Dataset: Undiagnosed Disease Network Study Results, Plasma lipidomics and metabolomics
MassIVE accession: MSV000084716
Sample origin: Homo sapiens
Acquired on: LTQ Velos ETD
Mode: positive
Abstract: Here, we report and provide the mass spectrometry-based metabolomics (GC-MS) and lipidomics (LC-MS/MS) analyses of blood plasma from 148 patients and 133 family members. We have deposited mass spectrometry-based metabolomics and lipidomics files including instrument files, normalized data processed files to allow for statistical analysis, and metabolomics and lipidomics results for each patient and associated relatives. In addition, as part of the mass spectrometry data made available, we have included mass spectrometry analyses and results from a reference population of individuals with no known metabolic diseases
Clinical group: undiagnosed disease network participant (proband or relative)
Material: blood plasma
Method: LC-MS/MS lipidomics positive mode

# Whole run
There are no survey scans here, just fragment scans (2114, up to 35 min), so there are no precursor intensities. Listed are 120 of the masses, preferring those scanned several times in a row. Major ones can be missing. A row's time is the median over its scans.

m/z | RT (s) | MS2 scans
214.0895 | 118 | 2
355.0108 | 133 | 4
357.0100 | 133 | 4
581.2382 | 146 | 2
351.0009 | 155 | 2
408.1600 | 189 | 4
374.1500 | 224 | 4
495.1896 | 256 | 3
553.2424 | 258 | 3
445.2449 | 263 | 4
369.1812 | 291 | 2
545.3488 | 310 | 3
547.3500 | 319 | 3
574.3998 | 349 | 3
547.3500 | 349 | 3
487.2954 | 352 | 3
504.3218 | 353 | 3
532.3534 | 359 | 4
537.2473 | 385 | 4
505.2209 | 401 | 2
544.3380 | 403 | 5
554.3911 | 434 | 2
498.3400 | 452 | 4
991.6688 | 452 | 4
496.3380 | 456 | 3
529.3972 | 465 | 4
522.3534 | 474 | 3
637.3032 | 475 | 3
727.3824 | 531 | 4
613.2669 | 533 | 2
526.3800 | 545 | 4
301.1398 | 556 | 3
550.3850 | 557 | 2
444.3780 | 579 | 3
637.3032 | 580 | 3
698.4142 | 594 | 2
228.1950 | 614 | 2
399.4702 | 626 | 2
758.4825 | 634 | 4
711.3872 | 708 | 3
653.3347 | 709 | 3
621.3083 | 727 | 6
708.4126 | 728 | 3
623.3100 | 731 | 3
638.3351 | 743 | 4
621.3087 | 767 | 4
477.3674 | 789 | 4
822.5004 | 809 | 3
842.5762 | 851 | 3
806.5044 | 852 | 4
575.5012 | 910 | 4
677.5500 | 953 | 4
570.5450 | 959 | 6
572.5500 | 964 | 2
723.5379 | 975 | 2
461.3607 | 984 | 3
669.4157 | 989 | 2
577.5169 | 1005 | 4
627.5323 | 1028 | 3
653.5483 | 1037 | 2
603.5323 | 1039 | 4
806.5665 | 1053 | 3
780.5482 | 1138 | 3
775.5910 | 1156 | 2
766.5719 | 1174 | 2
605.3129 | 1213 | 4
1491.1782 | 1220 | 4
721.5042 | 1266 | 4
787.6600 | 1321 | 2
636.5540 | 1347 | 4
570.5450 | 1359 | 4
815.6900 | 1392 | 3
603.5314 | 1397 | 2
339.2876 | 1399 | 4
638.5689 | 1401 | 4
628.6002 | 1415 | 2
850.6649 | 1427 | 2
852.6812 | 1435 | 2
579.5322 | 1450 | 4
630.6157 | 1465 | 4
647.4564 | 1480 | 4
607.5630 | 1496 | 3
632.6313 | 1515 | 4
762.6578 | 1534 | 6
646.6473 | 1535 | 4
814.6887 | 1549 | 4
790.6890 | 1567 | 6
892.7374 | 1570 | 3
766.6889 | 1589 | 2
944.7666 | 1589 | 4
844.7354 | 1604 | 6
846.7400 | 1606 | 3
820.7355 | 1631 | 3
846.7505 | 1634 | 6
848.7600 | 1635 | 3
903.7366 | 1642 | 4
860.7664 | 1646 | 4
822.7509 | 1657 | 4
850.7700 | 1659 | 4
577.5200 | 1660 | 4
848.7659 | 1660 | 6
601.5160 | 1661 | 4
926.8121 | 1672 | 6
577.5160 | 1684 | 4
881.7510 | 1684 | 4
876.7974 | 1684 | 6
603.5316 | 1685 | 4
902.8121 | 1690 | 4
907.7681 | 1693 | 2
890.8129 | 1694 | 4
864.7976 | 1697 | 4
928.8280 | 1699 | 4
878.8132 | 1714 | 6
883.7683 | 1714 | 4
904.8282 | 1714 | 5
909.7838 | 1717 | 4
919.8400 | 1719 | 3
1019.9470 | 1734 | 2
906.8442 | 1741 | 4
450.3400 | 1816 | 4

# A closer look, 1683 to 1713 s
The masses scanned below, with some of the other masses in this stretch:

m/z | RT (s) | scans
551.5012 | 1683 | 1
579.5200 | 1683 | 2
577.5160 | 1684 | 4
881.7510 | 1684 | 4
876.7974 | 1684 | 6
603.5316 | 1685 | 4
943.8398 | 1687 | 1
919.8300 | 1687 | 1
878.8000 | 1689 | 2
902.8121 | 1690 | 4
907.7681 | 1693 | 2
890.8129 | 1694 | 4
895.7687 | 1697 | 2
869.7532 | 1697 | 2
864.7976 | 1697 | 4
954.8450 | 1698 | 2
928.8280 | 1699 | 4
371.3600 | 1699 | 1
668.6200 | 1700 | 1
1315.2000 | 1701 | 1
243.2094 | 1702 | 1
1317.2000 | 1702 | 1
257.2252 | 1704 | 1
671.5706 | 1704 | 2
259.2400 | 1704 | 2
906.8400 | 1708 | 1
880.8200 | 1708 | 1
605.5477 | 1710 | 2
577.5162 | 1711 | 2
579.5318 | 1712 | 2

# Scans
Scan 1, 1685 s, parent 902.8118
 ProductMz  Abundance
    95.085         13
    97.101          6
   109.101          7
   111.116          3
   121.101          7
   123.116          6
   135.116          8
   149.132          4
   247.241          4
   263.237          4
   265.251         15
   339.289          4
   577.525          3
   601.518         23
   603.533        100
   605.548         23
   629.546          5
[M+NH4]+ of TG 54:3, C57H104O6 (rule-based lipid annotation).
Peak assignments:
- 95.085 C7H11+
- 97.101 C7H13+
- 109.101 C8H13+
- 121.101 C9H13+
- 123.116 C9H15+
- 135.116 C10H15+
- 265.251 C18H33O+
- 339.289 C21H39O3+
- 601.518 C39H69O4+
- 603.533 C39H71O4+
- 605.548 C39H73O4+
- 629.546 C41H73O4+

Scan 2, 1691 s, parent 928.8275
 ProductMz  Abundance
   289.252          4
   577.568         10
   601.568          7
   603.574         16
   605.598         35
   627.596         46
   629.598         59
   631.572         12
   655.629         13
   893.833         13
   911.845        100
Composition C59H110NO6+; not identified further.

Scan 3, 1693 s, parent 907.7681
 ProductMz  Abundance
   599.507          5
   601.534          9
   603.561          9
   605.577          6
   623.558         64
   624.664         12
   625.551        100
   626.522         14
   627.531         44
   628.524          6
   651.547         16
Appears at about the same time as scan 1, and together they fit one molecule, C57H104O6, as [M+NH4]+ there and [M+Na]+ here. The ion is then C57H104NaO6+.
Peak assignments:
- 626.522 C39H71NaO4+•

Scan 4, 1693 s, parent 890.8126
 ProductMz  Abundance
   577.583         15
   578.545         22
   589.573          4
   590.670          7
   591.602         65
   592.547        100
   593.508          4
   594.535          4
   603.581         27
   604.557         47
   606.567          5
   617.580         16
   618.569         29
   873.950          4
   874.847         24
Ion formula probably C56H108NO6+.

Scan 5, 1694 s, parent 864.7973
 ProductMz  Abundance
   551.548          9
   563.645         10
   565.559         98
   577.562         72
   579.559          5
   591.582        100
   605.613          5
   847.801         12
Ion formula probably C54H106NO6+. A better scan would help confirm this.

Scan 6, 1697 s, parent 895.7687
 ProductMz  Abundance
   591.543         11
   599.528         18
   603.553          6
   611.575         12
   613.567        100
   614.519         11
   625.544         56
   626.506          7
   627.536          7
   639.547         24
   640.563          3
Composition C56H104NaO6+; not identified further. A better scan would help confirm this.

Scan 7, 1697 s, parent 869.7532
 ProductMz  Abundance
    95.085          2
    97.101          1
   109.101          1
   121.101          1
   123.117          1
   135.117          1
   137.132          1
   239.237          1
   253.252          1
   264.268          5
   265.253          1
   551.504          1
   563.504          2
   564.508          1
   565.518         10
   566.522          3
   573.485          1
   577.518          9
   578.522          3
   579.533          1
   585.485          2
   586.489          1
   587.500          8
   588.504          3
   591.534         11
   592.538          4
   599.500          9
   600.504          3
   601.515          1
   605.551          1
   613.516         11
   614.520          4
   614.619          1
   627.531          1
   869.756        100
Likely formula C54H102O6 ([M+Na]+, ion C54H102NaO6+).
Peak assignments:
- 95.085 C7H11+
- 97.101 C7H13+
- 109.101 C8H13+
- 121.101 C9H13+
- 123.117 C9H15+
- 135.117 C10H15+
- 137.132 C10H17+
- 239.237 C16H31O+
- 253.252 C17H33O+
- 265.253 C18H33O+
- 551.504 C35H67O4+
- 563.504 C36H67O4+
- 565.518 C36H69O4+
- 577.518 C37H69O4+
- 579.533 C37H71O4+
- 585.485 C36H66NaO4+
- 591.534 C38H71O4+
- 599.500 C37H68NaO4+
- 605.551 C39H73O4+
- 613.516 C38H70NaO4+
- 627.531 C39H72NaO4+
- 869.756 precursor

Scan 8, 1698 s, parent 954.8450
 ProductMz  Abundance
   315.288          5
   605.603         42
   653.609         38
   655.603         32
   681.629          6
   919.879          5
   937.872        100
Composition C61H112NO6+; not identified further. Class: Glycerolipids. A better scan would help confirm this.
Peak assignments:
- 315.288 C19H39O3+
- 605.603 C44H77+
- 653.609 C44H79NO2+•
- 655.603 C44H79O3+

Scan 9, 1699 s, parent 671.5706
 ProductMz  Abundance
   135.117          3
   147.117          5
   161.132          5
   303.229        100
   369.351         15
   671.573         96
C45H76O2, [M+Na]+: CE 18:2 or an isomer (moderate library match).
Peak assignments:
- 161.132 C12H17+
- 303.229 C18H32NaO2+
- 369.351 C27H45+
- 671.573 precursor

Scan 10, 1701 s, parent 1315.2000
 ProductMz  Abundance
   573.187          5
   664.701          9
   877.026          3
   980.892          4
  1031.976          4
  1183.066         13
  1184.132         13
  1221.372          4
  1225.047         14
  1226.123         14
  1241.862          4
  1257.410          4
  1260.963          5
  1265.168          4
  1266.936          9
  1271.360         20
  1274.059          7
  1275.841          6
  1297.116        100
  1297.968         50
Composition C90H156NO4+; not identified further. Another ion of the same compound would help confirm this. Some main peaks are unassigned, so the spectrum may be mixed.

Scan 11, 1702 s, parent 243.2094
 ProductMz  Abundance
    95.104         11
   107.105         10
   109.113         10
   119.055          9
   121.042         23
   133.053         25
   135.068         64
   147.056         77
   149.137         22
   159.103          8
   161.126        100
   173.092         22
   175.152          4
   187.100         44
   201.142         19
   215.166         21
Composition C18H27+; not identified further. A better scan would help confirm this. Some main peaks are unassigned, so the spectrum may be mixed.

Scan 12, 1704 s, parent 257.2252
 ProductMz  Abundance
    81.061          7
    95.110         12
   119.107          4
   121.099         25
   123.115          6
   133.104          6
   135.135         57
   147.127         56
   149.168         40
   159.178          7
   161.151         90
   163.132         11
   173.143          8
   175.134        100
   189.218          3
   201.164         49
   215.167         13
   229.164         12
Composition C19H29+; not identified further. A better scan would help confirm this. Some main peaks are unassigned, so the spectrum may be mixed.

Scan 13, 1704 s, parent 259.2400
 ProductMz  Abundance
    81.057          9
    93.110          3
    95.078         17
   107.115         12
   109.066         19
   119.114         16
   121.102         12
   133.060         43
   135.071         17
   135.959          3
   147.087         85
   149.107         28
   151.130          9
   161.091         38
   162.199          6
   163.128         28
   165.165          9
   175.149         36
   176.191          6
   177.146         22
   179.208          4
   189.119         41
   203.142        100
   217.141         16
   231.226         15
Composition C19H31+; not identified further. A better scan would help confirm this. Some main peaks are unassigned, so the spectrum may be mixed.

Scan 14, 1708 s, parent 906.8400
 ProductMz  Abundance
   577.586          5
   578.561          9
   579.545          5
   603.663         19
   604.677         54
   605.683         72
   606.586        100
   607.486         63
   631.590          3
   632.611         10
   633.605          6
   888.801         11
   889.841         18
Ion formula probably C57H110NO6+. The selected precursor is its M+2 isotope peak.

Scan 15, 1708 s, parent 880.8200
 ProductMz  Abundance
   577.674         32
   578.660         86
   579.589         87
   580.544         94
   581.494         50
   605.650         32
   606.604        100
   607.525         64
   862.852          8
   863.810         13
Ion formula probably C55H108NO6+. The selected precursor is its M+2 isotope peak.

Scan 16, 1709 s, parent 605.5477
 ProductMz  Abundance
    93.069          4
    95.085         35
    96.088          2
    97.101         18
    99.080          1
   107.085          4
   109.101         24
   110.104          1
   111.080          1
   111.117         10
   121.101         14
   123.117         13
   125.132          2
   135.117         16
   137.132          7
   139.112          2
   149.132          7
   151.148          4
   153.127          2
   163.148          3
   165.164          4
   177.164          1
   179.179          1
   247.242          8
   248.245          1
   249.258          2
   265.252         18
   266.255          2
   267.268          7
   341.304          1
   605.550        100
Composition C39H73O4+; not identified further. Class: Glycerolipids.
Peak assignments:
- 93.069 C7H9+
- 95.085 C7H11+
- 97.101 C7H13+
- 107.085 C8H11+
- 109.101 C8H13+
- 111.117 C8H15+
- 121.101 C9H13+
- 123.117 C9H15+
- 125.132 C9H17+
- 135.117 C10H15+
- 137.132 C10H17+
- 139.112 C9H15O+
- 149.132 C11H17+
- 151.148 C11H19+
- 153.127 C10H17O+
- 163.148 C12H19+
- 165.164 C12H21+
- 247.242 C18H31+
- 249.258 C18H33+
- 265.252 C18H33O+
- 267.268 C18H35O+
- 605.550 precursor

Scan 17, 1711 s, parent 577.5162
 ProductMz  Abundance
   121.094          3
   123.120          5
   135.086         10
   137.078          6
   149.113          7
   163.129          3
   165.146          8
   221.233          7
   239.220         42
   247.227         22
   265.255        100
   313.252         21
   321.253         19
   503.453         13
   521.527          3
Ion formula probably C37H69O4+. A better scan would help confirm this.

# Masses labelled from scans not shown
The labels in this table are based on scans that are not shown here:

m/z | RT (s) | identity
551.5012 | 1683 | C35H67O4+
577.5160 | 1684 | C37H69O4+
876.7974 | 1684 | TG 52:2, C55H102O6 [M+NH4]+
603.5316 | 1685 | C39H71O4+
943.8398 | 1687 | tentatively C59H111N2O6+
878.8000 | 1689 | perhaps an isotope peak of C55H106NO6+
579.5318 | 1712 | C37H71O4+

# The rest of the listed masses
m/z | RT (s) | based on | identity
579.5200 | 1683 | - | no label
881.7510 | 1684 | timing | probably [M+Na]+ of the molecule that gives 876.7974 (TG 52:2)
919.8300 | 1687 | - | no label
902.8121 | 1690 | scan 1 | TG 54:3, C57H104O6 [M+NH4]+
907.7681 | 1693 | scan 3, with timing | probably [M+Na]+ of the molecule that gives 902.8121 (TG 54:3)
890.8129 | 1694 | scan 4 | tentatively C56H108NO6+
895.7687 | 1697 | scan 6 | probably C56H104NaO6+
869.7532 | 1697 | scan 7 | probably C54H102O6 [M+Na]+
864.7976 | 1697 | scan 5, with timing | probably [M+NH4]+ of the molecule that gives 869.7532 (C54H102O6)
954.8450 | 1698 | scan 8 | probably C61H112NO6+
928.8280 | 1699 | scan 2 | probably C59H110NO6+
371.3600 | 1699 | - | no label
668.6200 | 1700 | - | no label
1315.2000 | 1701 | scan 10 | probably C90H156NO4+ (the spectrum may be mixed)
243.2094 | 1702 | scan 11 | probably C18H27+ (the spectrum may be mixed)
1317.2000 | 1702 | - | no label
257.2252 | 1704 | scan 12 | probably C19H29+ (the spectrum may be mixed)
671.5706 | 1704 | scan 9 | tentatively CE 18:2 or an isomer, C45H76O2 [M+Na]+
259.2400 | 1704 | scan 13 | probably C19H31+ (the spectrum may be mixed)
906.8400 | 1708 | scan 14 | perhaps an isotope peak of C57H110NO6+
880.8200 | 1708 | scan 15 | perhaps an isotope peak of C55H108NO6+
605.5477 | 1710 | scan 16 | C39H73O4+
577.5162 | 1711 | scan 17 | tentatively C37H69O4+

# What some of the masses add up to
- At 1684 s, 2 masses probably come from one molecule, TG 52:2 (C55H102O6): 876.7974 [M+NH4]+ and 881.7510 [M+Na]+.
- At 1690 s, 2 masses probably come from one molecule, TG 54:3 (C57H104O6): 902.8121 [M+NH4]+ and 907.7681 [M+Na]+.
- At 1697 s, 2 masses probably come from one molecule, C54H102O6: 869.7532 [M+Na]+ and 864.7976 [M+NH4]+.